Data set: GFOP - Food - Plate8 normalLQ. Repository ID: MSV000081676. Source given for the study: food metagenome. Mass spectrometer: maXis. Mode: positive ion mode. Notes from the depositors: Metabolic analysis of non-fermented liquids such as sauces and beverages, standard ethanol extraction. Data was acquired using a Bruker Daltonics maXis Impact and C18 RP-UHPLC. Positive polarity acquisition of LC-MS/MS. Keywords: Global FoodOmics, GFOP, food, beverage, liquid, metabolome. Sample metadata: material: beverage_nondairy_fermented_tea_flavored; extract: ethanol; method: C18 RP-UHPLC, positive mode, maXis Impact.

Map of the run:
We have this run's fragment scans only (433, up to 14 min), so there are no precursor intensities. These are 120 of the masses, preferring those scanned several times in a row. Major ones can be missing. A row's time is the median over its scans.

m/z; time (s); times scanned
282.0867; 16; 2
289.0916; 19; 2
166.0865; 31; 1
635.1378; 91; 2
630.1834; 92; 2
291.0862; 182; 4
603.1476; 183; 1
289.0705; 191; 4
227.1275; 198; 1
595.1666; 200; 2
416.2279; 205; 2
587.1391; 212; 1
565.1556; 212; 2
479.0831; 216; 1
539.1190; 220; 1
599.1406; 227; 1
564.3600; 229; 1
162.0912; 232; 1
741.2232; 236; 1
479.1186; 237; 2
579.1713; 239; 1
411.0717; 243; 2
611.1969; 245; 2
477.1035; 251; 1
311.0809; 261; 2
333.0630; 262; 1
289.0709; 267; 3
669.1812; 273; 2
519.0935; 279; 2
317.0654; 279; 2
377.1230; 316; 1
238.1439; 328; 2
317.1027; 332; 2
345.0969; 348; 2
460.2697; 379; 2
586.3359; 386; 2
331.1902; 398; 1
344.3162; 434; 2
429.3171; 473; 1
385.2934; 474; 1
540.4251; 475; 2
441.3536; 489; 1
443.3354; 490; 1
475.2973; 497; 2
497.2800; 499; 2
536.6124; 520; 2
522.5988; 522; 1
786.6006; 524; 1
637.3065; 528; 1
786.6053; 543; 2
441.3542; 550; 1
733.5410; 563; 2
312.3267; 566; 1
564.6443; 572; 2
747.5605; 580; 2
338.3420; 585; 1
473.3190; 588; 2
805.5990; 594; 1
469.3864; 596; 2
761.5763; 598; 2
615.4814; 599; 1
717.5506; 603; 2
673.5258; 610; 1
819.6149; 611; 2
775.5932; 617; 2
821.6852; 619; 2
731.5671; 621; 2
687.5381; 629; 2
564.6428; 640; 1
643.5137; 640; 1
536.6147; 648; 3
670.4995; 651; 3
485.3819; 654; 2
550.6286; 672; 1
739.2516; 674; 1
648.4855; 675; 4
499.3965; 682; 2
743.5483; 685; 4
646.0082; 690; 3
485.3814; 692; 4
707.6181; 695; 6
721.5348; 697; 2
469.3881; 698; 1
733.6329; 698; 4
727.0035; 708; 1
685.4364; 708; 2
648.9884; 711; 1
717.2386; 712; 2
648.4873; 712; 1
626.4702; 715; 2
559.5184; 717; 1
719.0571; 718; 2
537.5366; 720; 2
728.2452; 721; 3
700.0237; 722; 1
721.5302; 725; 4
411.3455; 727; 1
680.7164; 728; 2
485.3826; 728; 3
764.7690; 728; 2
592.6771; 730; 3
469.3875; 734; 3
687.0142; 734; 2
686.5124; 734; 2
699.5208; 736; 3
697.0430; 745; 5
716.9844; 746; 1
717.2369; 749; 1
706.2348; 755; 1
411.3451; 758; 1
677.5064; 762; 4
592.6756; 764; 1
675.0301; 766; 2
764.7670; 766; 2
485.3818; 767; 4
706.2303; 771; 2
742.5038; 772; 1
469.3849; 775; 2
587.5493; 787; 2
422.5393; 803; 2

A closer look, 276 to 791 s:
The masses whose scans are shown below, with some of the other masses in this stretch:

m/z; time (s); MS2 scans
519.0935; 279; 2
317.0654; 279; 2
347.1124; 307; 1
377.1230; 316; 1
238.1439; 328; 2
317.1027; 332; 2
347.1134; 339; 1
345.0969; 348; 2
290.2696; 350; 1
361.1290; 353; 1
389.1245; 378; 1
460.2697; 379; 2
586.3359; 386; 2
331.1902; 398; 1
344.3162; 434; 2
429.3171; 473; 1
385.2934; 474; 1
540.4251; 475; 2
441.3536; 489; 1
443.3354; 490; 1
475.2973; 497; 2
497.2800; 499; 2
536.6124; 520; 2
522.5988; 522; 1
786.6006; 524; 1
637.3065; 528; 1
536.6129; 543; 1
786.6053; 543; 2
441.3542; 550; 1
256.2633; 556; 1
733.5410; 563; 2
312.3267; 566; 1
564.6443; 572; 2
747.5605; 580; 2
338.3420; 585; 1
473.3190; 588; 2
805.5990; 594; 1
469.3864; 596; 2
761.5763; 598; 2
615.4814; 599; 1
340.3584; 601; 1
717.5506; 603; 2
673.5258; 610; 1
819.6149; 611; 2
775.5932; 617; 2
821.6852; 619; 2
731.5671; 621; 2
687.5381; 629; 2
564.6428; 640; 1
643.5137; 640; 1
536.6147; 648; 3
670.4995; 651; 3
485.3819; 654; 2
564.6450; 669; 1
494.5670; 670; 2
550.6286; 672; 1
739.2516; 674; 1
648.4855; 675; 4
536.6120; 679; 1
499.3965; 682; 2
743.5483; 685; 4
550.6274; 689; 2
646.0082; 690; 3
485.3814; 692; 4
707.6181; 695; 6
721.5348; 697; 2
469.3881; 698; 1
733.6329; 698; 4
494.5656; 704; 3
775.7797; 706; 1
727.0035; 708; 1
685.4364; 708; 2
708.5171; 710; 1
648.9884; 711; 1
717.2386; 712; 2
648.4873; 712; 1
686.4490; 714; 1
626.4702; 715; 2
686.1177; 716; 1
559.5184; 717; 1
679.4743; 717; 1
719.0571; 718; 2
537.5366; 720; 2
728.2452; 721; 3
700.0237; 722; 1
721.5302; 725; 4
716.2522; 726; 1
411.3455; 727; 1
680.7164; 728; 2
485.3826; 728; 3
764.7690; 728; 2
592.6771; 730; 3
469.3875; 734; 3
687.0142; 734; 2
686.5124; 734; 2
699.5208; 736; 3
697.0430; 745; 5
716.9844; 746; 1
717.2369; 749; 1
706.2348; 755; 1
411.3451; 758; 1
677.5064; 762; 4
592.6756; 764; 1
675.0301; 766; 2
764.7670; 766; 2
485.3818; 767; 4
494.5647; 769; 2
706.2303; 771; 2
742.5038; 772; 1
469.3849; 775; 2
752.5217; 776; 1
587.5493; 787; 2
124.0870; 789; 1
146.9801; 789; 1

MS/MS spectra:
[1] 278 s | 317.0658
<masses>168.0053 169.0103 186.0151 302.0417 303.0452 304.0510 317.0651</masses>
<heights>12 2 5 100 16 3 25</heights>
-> Composition C16H13O7+; not identified further. Likely class: Flavonoids.
Annotated peaks: 168.0053 C7H4O5+• | 302.0417 C15H10O7+• | 317.0651 precursor

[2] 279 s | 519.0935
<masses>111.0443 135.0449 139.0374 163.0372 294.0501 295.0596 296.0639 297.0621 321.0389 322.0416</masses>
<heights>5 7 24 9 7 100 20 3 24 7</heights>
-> C27H19O11+; most likely C27H18O11 as [M+H]+. No structure assigned.
Annotated peaks: 111.0443 C6H7O2+ | 135.0449 C8H7O2+ | 295.0596 C17H11O5+
Ranked candidates: globoidnan B, O=C(OC(Cc1ccc(O)c(O)c1)C(=O)O)c1cc2cc(O)c(O)cc2c(-c2ccc(O)c(O)c2)c1C(=O)O as [M+H-H2O]+, p=0.19 | O=C(OC(Cc1ccc(O)c(O)c1)C(=O)O)c1cc2cc(O)c(O)cc2c2oc(=O)c3cc(O)ccc3c12 as [M+H]+ (in silico), p=0.07 | none of these, p=0.74

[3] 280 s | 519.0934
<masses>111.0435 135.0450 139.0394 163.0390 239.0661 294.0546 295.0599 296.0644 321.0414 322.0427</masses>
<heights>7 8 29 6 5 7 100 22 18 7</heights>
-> C27H19O11+; most likely C27H18O11 as [M+H]+. No structure assigned.
Annotated peaks: 111.0435 C6H7O2+ | 135.0450 C8H7O2+ | 139.0394 C7H7O3+ | 163.0390 C9H7O3+ | 295.0599 C17H11O5+
Ranked candidates: globoidnan B, O=C(OC(Cc1ccc(O)c(O)c1)C(=O)O)c1cc2cc(O)c(O)cc2c(-c2ccc(O)c(O)c2)c1C(=O)O as [M+H-H2O]+, p=0.19 | O=C(OC(Cc1ccc(O)c(O)c1)C(=O)O)c1cc2cc(O)c(O)cc2c2oc(=O)c3cc(O)ccc3c12 as [M+H]+ (in silico), p=0.07 | none of these, p=0.74

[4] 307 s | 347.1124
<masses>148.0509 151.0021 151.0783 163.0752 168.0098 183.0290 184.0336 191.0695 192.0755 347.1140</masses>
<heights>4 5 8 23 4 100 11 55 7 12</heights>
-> C18H19O7+; most likely C18H18O7 as [M+H]+. No structure assigned.
Annotated peaks: 163.0752 C10H11O2+ loss of C8H8O5 | 183.0290 C8H7O5+ loss of C10H12O2 | 191.0695 C11H11O3+ loss of C7H8O4 | 347.1140 precursor

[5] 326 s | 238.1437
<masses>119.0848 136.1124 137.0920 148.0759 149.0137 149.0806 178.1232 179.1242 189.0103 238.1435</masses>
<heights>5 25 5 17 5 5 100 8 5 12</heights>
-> C13H20NO3+; most likely C13H19NO3 as [M+H]+. No structure assigned.
Annotated peaks: 119.0848 C9H11+ loss of C4H9NO3 | 136.1124 C9H14N+ loss of C4H6O3 | 148.0759 C9H10NO+ loss of C4H10O2 | 178.1232 C11H16NO+ loss of C2H4O2 | 238.1435 precursor

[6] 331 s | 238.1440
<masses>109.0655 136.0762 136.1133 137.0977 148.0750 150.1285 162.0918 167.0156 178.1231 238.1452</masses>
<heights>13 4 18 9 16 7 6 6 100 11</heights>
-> C13H20NO3+; most likely C13H19NO3 as [M+H]+. No structure assigned.
Annotated peaks: 109.0655 C7H9O+ loss of C6H11NO2 | 136.0762 C8H10NO+ loss of C5H10O2 | 148.0750 C9H10NO+ loss of C4H10O2 | 150.1285 C10H16N+ loss of C3H4O3 | 162.0918 C10H12NO+ loss of C3H8O2 | 178.1231 C11H16NO+ loss of C2H4O2 | 238.1452 precursor

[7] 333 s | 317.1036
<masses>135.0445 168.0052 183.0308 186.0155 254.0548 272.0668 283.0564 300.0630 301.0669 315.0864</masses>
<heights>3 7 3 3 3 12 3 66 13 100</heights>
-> C17H17O6+; most likely C17H16O6 as [M+H]+. No structure assigned.

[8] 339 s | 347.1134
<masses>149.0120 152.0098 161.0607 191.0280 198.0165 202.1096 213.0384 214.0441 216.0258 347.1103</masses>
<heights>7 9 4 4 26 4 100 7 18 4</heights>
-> C18H19O7+; most likely C18H18O7 as [M+H]+. No structure assigned.
Annotated peaks: 198.0165 C8H6O6+• | 213.0384 C9H9O6+ loss of C9H10O | 216.0258 C8H8O7+• | 347.1103 precursor

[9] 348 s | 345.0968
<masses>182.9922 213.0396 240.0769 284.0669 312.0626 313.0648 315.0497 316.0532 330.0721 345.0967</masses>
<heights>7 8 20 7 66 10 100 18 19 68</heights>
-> Formula C18H16O7, ion [M+H]+. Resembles Nevadensin (COc1ccc(-c2cc(=O)c3c(O)c(OC)c(O)c(OC)c3o2)cc1) but not peak for peak; possibly an isomer.
Annotated peaks: 213.0396 C9H9O6+ loss of C9H8O | 312.0626 C17H12O6+• | 315.0497 C16H11O7+ loss of C2H6 | 330.0721 C17H14O7+• | 345.0967 precursor

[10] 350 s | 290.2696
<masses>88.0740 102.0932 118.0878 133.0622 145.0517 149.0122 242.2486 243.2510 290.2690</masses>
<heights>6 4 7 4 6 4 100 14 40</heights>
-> Ranked ion formulas (unconfirmed): C16H36NO3+, score 0.55. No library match.

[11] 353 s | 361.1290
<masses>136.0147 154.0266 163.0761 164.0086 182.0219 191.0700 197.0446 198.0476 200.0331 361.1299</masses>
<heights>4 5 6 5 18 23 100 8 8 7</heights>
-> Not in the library, but it fragments like a known compound (COc1ccc(C=CC(=O)c2ccc(OC)cc2OC)c(OC)c1) offset by +31.9898 = +O2. Ion C19H21O7+, neutral C19H20O7. The formula is firmer than the structure.
Annotated peaks: 163.0761 C10H11O2+ loss of C9H10O5 | 182.0219 C8H6O5+• | 191.0700 C11H11O3+ loss of C8H10O4 | 197.0446 C9H9O5+ loss of C10H12O2 | 361.1299 precursor

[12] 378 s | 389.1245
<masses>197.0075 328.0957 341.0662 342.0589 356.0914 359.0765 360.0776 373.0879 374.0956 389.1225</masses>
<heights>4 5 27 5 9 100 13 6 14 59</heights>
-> Neutral formula C20H20O8 ([M+H]+); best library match 5-Demethylnobiletin, SMILES COc1ccc(-c2cc(=O)c3c(O)c(OC)c(OC)c(OC)c3o2)cc1OC.
Annotated peaks: 341.0662 C18H13O7+ | 359.0765 C18H15O8+ loss of C2H6 | 389.1225 precursor

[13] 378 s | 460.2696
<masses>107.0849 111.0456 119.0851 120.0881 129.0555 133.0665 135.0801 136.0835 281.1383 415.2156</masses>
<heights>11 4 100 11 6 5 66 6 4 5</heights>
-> Fragments with one fitting formula: 119.0851 C9H11+, 107.0849 C8H11+. No confident formula. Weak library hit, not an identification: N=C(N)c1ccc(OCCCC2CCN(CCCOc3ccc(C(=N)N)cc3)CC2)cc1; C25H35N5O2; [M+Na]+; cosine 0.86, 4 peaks.

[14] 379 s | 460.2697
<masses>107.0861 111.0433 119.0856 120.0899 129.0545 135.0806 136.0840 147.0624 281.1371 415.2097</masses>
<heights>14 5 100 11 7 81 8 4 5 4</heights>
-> Fragments with one fitting formula: 135.0806 C9H11O+, 129.0545 C6H9O3+, 119.0856 C9H11+, 107.0861 C8H11+. No confident formula. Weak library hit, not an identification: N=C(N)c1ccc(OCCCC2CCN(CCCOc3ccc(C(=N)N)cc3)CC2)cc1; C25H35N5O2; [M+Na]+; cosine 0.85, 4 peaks.

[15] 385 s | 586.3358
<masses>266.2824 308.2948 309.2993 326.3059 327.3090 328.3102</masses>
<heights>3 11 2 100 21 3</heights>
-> A weak lead: PI-Cer 20:0;O2, C26H52NO11P, [M+H]+.
Annotated peaks: 308.2948 C20H38NO+ | 326.3059 C20H40NO2+

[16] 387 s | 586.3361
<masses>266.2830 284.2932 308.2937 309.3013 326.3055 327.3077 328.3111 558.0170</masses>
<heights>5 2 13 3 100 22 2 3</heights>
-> A weak lead: PI-Cer 20:0;O2, C26H52NO11P, [M+H]+.
Annotated peaks: 266.2830 C18H36N+ | 308.2937 C20H38NO+ | 326.3055 C20H40NO2+

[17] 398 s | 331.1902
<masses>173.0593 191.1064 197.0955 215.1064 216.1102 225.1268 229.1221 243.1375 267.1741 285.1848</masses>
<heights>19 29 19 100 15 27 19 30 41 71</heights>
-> Putatively carnosol (C20H26O4, [M+H]+): CC(C)c1cc2c(c(O)c1O)C13CCCC(C)(C)C1CC2OC3=O.
Annotated peaks: 173.0593 C11H9O2+ loss of C9H18O2 | 191.1064 C12H15O2+ loss of C8H12O2 | 197.0955 C14H13O+ loss of C6H14O3 | 215.1064 C14H15O2+ loss of C6H12O2 | 225.1268 C16H17O+ loss of C4H10O3 | 229.1221 C15H17O2+ loss of C5H10O2 | 243.1375 C16H19O2+ loss of C4H8O2 | 267.1741 C19H23O+ loss of CH2O2 + H2O | 285.1848 C19H25O2+ loss of CH2O2

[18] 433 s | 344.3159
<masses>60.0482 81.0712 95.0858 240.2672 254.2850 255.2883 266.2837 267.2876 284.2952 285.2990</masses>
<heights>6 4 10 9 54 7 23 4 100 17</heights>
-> A weak lead: Cer 20:0;O2, C20H41NO3, [M+H]+.
Annotated peaks: 95.0858 C7H11+ | 254.2850 C17H36N+ loss of C3H6O3 | 266.2837 C18H36N+ loss of C2H6O3 | 284.2952 C18H38NO+ loss of C2H4O2

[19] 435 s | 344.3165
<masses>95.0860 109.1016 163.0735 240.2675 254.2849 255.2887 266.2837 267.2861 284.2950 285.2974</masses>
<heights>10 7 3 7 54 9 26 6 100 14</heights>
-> A weak lead: Cer 20:0;O2, C20H41NO3, [M+H]+.
Annotated peaks: 95.0860 C7H11+ | 109.1016 C8H13+ | 240.2675 C16H34N+ loss of C4H8O3 | 254.2849 C17H36N+ loss of C3H6O3 | 266.2837 C18H36N+ loss of C2H6O3 | 284.2950 C18H38NO+ loss of C2H4O2

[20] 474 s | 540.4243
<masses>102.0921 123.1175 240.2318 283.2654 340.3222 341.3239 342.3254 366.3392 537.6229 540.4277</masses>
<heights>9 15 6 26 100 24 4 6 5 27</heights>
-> C31H58NO6+; most likely C31H57NO6 as [M+H]+. No structure assigned. Likely class: Fatty Acyls.
Annotated peaks: 102.0921 C5H12NO+ | 123.1175 C9H15+ | 240.2318 C15H30NO+ | 340.3222 C21H42NO2+ | 540.4277 precursor
Ranked candidates for C31H57NO6 [M+H]+: CCCCCCCCCCCCCCCC(=O)OCCN1C(C)(C)CC(OC(=O)CCC(=O)O)CC1(C)C (in silico), p=0.23 | none of these, p=0.77

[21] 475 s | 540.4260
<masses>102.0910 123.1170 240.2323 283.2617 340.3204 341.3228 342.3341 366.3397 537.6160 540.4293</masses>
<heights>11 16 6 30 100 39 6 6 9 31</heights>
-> C31H58NO6+; most likely C31H57NO6 as [M+H]+. No structure assigned. Likely class: Fatty Acyls.
Annotated peaks: 102.0910 C5H12NO+ | 123.1170 C9H15+ | 240.2323 C15H30NO+ | 340.3204 C21H42NO2+ | 540.4293 precursor
Ranked candidates for C31H57NO6 [M+H]+: CCCCCCCCCCCCCCCC(=O)OCCN1C(C)(C)CC(OC(=O)CCC(=O)O)CC1(C)C (in silico), p=0.23 | none of these, p=0.77

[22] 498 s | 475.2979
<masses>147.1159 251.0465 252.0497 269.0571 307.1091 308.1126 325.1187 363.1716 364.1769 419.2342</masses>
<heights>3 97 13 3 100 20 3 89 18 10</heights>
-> C28H44O4P+; most likely C28H43O4P as [M+H]+. No structure assigned.
Annotated peaks: 251.0465 C12H12O4P+ | 307.1091 C16H20O4P+ loss of C12H24 | 363.1716 C20H28O4P+ loss of C8H16 | 419.2342 C24H36O4P+ loss of C4H8

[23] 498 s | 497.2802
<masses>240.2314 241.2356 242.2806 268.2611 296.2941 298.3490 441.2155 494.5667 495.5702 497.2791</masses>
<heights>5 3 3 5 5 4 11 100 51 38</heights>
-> Comes out with scan 22, and together they fit one molecule, C28H43O4P, as [M+H]+ there and [M+Na]+ here. The ion is then C28H43NaO4P+.

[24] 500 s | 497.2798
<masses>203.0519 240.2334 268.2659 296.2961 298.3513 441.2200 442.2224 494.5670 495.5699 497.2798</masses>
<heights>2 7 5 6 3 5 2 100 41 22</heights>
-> Elutes with scan 22, and the two masses fit one molecule, C28H43O4P, as [M+H]+ there and [M+Na]+ here. That would make the ion C28H43NaO4P+.

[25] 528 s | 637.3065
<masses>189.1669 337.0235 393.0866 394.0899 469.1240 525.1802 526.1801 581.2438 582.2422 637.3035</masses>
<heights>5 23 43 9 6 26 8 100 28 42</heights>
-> Best ion formula, uncertain: C33H51O8P2+.
Annotated peaks: 337.0235 C11H15O8P2+ | 393.0866 C15H23O8P2+ | 525.1802 C25H35O8P2+ loss of C8H16 | 581.2438 C29H43O8P2+ loss of C4H8 | 637.3035 precursor
Ranked candidates for C33H50O8P2 [M+H]+: CC(C)(C)c1ccc(OP2(=O)OCC3(CO2)COP(=O)(Oc2ccc(C(C)(C)C)cc2C(C)(C)C)OC3)c(C(C)(C)C)c1, p=0.47 | none of these, p=0.53

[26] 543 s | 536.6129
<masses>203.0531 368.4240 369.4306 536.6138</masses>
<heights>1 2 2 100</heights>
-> Composition C37H78N+; not identified further.

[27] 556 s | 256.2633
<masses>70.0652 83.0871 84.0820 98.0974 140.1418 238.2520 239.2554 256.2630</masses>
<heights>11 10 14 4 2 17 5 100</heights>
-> Composition C16H34NO+; not identified further. A better scan would help confirm this.

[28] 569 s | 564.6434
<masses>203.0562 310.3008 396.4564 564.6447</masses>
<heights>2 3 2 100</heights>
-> Best ion formula, uncertain: C39H82N+.

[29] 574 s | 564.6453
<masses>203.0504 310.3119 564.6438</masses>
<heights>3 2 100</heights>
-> Best ion formula, uncertain: C39H82N+. A better scan would help confirm this.

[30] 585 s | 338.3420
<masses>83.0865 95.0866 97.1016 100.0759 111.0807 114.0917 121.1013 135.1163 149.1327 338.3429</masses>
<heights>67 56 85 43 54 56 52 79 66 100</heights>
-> C22H44NO+; most likely C22H43NO as [M+H]+. No structure assigned. Likely class: Fatty Acyls.
Annotated peaks: 83.0865 C6H11+ | 97.1016 C7H13+ | 100.0759 C5H10NO+ | 111.0807 C7H11O+ | 114.0917 C6H12NO+ | 121.1013 C9H13+ | 135.1163 C10H15+ | 149.1327 C11H17+ | 338.3429 precursor

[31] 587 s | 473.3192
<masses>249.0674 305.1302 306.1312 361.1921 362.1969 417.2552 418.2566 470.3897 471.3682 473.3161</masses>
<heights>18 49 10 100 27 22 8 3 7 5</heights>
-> C29H46O3P+; most likely C29H45O3P as [M+H]+. No structure assigned. Likely class: Benzene and substituted derivatives.
Annotated peaks: 249.0674 C13H14O3P+ | 305.1302 C17H22O3P+ loss of C12H24 | 361.1921 C21H30O3P+ loss of C8H16 | 417.2552 C25H38O3P+ loss of C4H8 | 473.3161 precursor
Ranked candidates for C29H45O3P [M+H]+: CC(C)(C)c1ccc(OP(C)(=O)Oc2ccc(C(C)(C)C)cc2C(C)(C)C)c(C(C)(C)C)c1, p=0.25 | bis(2,4-ditert-butylphenyl) methyl phosphite, COP(Oc1ccc(C(C)(C)C)cc1C(C)(C)C)Oc1ccc(C(C)(C)C)cc1C(C)(C)C, p=0.14 | Cc1cc(C(C)(C)C)c(OP(O)Oc2ccc(C(C)(C)C)cc2C(C)(C)C)c(C(C)(C)C)c1, p=0.11 | none of these, p=0.50

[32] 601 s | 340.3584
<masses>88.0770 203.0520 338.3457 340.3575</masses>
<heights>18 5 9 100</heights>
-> Composition C22H46NO+; not identified further. A better scan would help confirm this.

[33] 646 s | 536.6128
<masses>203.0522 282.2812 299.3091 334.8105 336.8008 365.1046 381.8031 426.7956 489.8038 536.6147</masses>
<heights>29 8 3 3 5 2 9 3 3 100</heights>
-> Best ion formula, uncertain: C37H78N+.

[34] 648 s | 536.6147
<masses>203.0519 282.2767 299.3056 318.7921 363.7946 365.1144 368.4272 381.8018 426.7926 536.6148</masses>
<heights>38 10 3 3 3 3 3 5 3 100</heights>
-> Best ion formula, uncertain: C37H78N+.

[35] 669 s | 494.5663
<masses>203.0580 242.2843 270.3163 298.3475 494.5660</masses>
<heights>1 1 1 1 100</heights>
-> Composition C34H72N+; not identified further. Likely class: Organonitrogen compounds.
Annotated peaks: 242.2843 C16H36N+ | 270.3163 C18H40N+ | 298.3475 C20H44N+ loss of C14H28 | 494.5660 precursor

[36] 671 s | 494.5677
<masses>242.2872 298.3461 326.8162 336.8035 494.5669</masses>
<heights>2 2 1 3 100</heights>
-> Composition C34H72N+; not identified further. A better scan would help confirm this.

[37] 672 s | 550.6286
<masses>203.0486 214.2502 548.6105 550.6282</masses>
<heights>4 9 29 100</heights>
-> Composition C38H80N+; not identified further.

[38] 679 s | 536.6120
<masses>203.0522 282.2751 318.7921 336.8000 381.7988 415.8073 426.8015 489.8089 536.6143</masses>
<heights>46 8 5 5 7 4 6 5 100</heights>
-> Best ion formula, uncertain: C37H78N+.

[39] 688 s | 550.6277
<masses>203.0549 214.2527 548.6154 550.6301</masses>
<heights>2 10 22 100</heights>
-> Composition C38H80N+; not identified further.

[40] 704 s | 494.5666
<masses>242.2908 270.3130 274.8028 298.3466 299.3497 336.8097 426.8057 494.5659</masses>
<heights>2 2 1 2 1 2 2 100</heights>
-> Best ion formula, uncertain: C34H72N+. A better scan would help confirm this.

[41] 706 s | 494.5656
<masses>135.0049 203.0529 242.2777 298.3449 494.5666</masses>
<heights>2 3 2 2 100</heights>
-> Best ion formula, uncertain: C34H72N+.

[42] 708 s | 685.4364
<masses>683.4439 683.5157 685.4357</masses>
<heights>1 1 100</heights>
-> Best ion formula, uncertain: C42H63NaO4P+. Another ion of the same compound would help confirm this.

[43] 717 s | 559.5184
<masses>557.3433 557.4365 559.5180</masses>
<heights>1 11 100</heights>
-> Composition C34H68N2NaO2+; not identified further. Another ion of the same compound would help confirm this.

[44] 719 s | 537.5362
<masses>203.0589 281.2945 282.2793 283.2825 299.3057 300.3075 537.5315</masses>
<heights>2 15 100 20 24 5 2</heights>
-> Tentatively N-[2-(hexadecanoylamino)ethyl]hexadecanamide, CCCCCCCCCCCCCCCC(=O)NCCNC(=O)CCCCCCCCCCCCCCC or a related isomer (C34H68N2O2, [M+H]+).
Annotated peaks: 281.2945 C18H37N2+ | 282.2793 C18H36NO+ | 299.3057 C18H39N2O+ | 537.5315 precursor

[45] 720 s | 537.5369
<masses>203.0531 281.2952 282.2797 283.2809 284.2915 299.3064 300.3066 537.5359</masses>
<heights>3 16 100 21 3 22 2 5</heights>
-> Tentatively N-[2-(hexadecanoylamino)ethyl]hexadecanamide, CCCCCCCCCCCCCCCC(=O)NCCNC(=O)CCCCCCCCCCCCCCC or a related isomer (C34H68N2O2, [M+H]+). Likely class: Fatty Acyls.
Annotated peaks: 281.2952 C18H37N2+ | 282.2797 C18H36NO+ | 299.3064 C18H39N2O+ | 537.5359 precursor

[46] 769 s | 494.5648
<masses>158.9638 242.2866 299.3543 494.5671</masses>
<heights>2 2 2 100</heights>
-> Best ion formula, uncertain: C34H72N+. A better scan would help confirm this.

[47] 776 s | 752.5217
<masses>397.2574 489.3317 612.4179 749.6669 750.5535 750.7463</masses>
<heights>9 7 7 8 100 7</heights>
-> Best ion formula, uncertain: C42H75NO8P+.

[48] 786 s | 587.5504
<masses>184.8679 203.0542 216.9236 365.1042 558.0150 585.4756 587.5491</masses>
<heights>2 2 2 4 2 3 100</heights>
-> Composition C36H72N2NaO2+; not identified further. Another ion of the same compound would help confirm this.

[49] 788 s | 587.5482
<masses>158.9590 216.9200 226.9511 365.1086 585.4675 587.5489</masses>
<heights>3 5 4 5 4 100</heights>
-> Best ion formula, uncertain: C36H72N2NaO2+. Another ion of the same compound would help confirm this.

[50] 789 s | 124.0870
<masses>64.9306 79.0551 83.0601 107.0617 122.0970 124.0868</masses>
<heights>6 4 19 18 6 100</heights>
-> Composition C6H10N3+; not identified further.

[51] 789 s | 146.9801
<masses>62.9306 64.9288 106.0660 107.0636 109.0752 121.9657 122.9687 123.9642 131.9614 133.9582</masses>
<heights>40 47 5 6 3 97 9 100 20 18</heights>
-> Reads as inorganic or metal-containing ion.

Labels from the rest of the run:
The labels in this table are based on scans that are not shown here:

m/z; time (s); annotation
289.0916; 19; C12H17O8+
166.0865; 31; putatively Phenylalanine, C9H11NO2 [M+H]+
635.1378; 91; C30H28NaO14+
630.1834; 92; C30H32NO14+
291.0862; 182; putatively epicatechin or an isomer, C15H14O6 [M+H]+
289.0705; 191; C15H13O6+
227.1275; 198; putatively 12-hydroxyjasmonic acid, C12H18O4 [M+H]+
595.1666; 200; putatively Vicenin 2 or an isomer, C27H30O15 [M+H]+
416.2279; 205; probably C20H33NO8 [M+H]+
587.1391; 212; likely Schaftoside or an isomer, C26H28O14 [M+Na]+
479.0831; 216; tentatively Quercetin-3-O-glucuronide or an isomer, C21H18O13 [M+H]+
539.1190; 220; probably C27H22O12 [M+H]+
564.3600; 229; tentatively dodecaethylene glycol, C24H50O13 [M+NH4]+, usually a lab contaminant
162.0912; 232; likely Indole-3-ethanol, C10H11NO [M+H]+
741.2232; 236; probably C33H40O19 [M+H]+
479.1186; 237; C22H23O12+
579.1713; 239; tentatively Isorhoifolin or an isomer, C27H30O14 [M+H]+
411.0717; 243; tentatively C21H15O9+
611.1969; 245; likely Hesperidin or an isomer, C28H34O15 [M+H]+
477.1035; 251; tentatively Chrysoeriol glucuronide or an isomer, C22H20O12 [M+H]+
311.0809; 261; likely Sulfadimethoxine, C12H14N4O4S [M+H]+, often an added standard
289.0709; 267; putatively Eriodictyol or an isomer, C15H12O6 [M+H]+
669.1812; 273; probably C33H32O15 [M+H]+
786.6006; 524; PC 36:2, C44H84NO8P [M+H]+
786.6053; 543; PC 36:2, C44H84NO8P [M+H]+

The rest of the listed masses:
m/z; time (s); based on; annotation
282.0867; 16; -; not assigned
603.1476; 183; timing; probably [2M+Na]+ of the molecule that gives 291.0862 (putatively epicatechin or an isomer)
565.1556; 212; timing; probably [M+H]+ of the molecule that gives 587.1391 (likely Schaftoside or an isomer)
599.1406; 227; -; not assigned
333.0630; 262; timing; probably [M+Na]+ of the molecule that gives 311.0809 (likely Sulfadimethoxine), often an added standard
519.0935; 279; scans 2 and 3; probably C27H18O11 [M+H]+
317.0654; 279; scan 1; C16H13O7+
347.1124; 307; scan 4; probably C18H18O7 [M+H]+
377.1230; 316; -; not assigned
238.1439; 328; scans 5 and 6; probably C13H19NO3 [M+H]+
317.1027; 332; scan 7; probably C17H16O6 [M+H]+
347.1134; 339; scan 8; probably C18H18O7 [M+H]+
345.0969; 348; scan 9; tentatively Nevadensin or an isomer, C18H16O7 [M+H]+
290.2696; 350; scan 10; not assigned
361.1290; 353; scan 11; C19H21O7+
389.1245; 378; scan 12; putatively 5-Demethylnobiletin, C20H20O8 [M+H]+
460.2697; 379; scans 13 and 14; not assigned
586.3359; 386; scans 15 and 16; tentatively PI-Cer 20:0;O2, C26H52NO11P [M+H]+
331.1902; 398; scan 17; putatively carnosol, C20H26O4 [M+H]+
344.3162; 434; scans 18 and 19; tentatively Cer 20:0;O2, C20H41NO3 [M+H]+
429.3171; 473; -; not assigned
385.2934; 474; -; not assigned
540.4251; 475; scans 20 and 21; probably C31H57NO6 [M+H]+
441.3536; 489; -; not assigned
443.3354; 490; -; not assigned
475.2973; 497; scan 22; probably C28H43O4P [M+H]+
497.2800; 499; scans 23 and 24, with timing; probably [M+Na]+ of the molecule that gives 475.2973 (C28H43O4P)
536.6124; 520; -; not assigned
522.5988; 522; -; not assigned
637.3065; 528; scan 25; tentatively C33H51O8P2+
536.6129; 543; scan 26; probably C37H78N+
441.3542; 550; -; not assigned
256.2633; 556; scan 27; probably C16H34NO+
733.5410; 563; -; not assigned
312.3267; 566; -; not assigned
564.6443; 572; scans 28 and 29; tentatively C39H82N+
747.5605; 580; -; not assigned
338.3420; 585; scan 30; probably C22H43NO [M+H]+
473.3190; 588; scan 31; probably C29H45O3P [M+H]+
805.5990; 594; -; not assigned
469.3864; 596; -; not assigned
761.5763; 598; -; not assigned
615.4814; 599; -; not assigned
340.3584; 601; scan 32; probably C22H46NO+
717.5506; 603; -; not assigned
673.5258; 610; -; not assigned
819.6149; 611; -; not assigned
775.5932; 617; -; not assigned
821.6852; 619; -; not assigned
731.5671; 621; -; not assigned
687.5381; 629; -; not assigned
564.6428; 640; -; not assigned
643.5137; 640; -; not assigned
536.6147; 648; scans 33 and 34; tentatively C37H78N+
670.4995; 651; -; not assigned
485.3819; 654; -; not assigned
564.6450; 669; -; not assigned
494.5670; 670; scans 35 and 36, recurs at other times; C34H72N+ (perhaps background, or a peak's tail)
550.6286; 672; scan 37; probably C38H80N+
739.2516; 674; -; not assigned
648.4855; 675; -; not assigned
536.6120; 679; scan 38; tentatively C37H78N+
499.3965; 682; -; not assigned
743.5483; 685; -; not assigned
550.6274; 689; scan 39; probably C38H80N+
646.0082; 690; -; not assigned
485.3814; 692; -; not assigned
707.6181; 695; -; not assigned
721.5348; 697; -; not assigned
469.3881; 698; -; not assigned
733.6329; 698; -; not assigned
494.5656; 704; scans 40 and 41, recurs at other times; tentatively C34H72N+ (perhaps background, or a peak's tail)
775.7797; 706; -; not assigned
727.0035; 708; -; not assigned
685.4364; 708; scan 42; tentatively C42H63NaO4P+
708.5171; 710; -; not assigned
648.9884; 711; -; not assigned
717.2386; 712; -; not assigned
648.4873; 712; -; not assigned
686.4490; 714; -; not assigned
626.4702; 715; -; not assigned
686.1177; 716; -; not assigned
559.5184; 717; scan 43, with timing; probably [M+Na]+ of the molecule that gives 537.5366 (tentatively N-[2-(hexadecanoylamino)ethyl]hexadecanamide or an isomer), usually a lab contaminant
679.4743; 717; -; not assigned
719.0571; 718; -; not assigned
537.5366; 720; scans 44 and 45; tentatively N-[2-(hexadecanoylamino)ethyl]hexadecanamide or an isomer, C34H68N2O2 [M+H]+, usually a lab contaminant
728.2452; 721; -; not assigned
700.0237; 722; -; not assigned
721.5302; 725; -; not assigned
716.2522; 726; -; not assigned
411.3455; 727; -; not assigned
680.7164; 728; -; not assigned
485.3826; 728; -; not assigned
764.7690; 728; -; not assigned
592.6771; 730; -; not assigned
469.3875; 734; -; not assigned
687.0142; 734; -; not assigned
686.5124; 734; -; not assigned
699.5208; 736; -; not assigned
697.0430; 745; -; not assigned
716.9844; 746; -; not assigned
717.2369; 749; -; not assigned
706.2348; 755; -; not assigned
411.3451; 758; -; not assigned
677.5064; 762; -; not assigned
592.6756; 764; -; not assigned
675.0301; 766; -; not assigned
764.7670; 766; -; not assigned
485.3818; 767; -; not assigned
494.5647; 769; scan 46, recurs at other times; tentatively C34H72N+ (perhaps background, or a peak's tail)
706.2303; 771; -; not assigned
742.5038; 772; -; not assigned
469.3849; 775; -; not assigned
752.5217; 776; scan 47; tentatively C42H75NO8P+
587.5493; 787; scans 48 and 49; probably C36H72N2NaO2+
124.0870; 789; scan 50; probably C6H10N3+
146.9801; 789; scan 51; probably an inorganic or metal-containing ion
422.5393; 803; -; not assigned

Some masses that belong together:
- At 182 s, 2 masses probably come from one molecule, putatively epicatechin or an isomer (C15H14O6): 291.0862 [M+H]+ and 603.1476 [2M+Na]+.
- At 212 s, 2 masses probably come from one molecule, likely Schaftoside or an isomer (C26H28O14): 587.1391 [M+Na]+ and 565.1556 [M+H]+.
- At 261 s, 2 masses probably come from one molecule, likely Sulfadimethoxine (C12H14N4O4S), often an added standard: 311.0809 [M+H]+ and 333.0630 [M+Na]+.
- At 497 s, 2 masses probably come from one molecule, C28H43O4P: 475.2973 [M+H]+ and 497.2800 [M+Na]+.
- At 720 s, 2 masses probably come from one molecule, tentatively N-[2-(hexadecanoylamino)ethyl]hexadecanamide or an isomer (C34H68N2O2), usually a lab contaminant: 537.5366 [M+H]+ and 559.5184 [M+Na]+.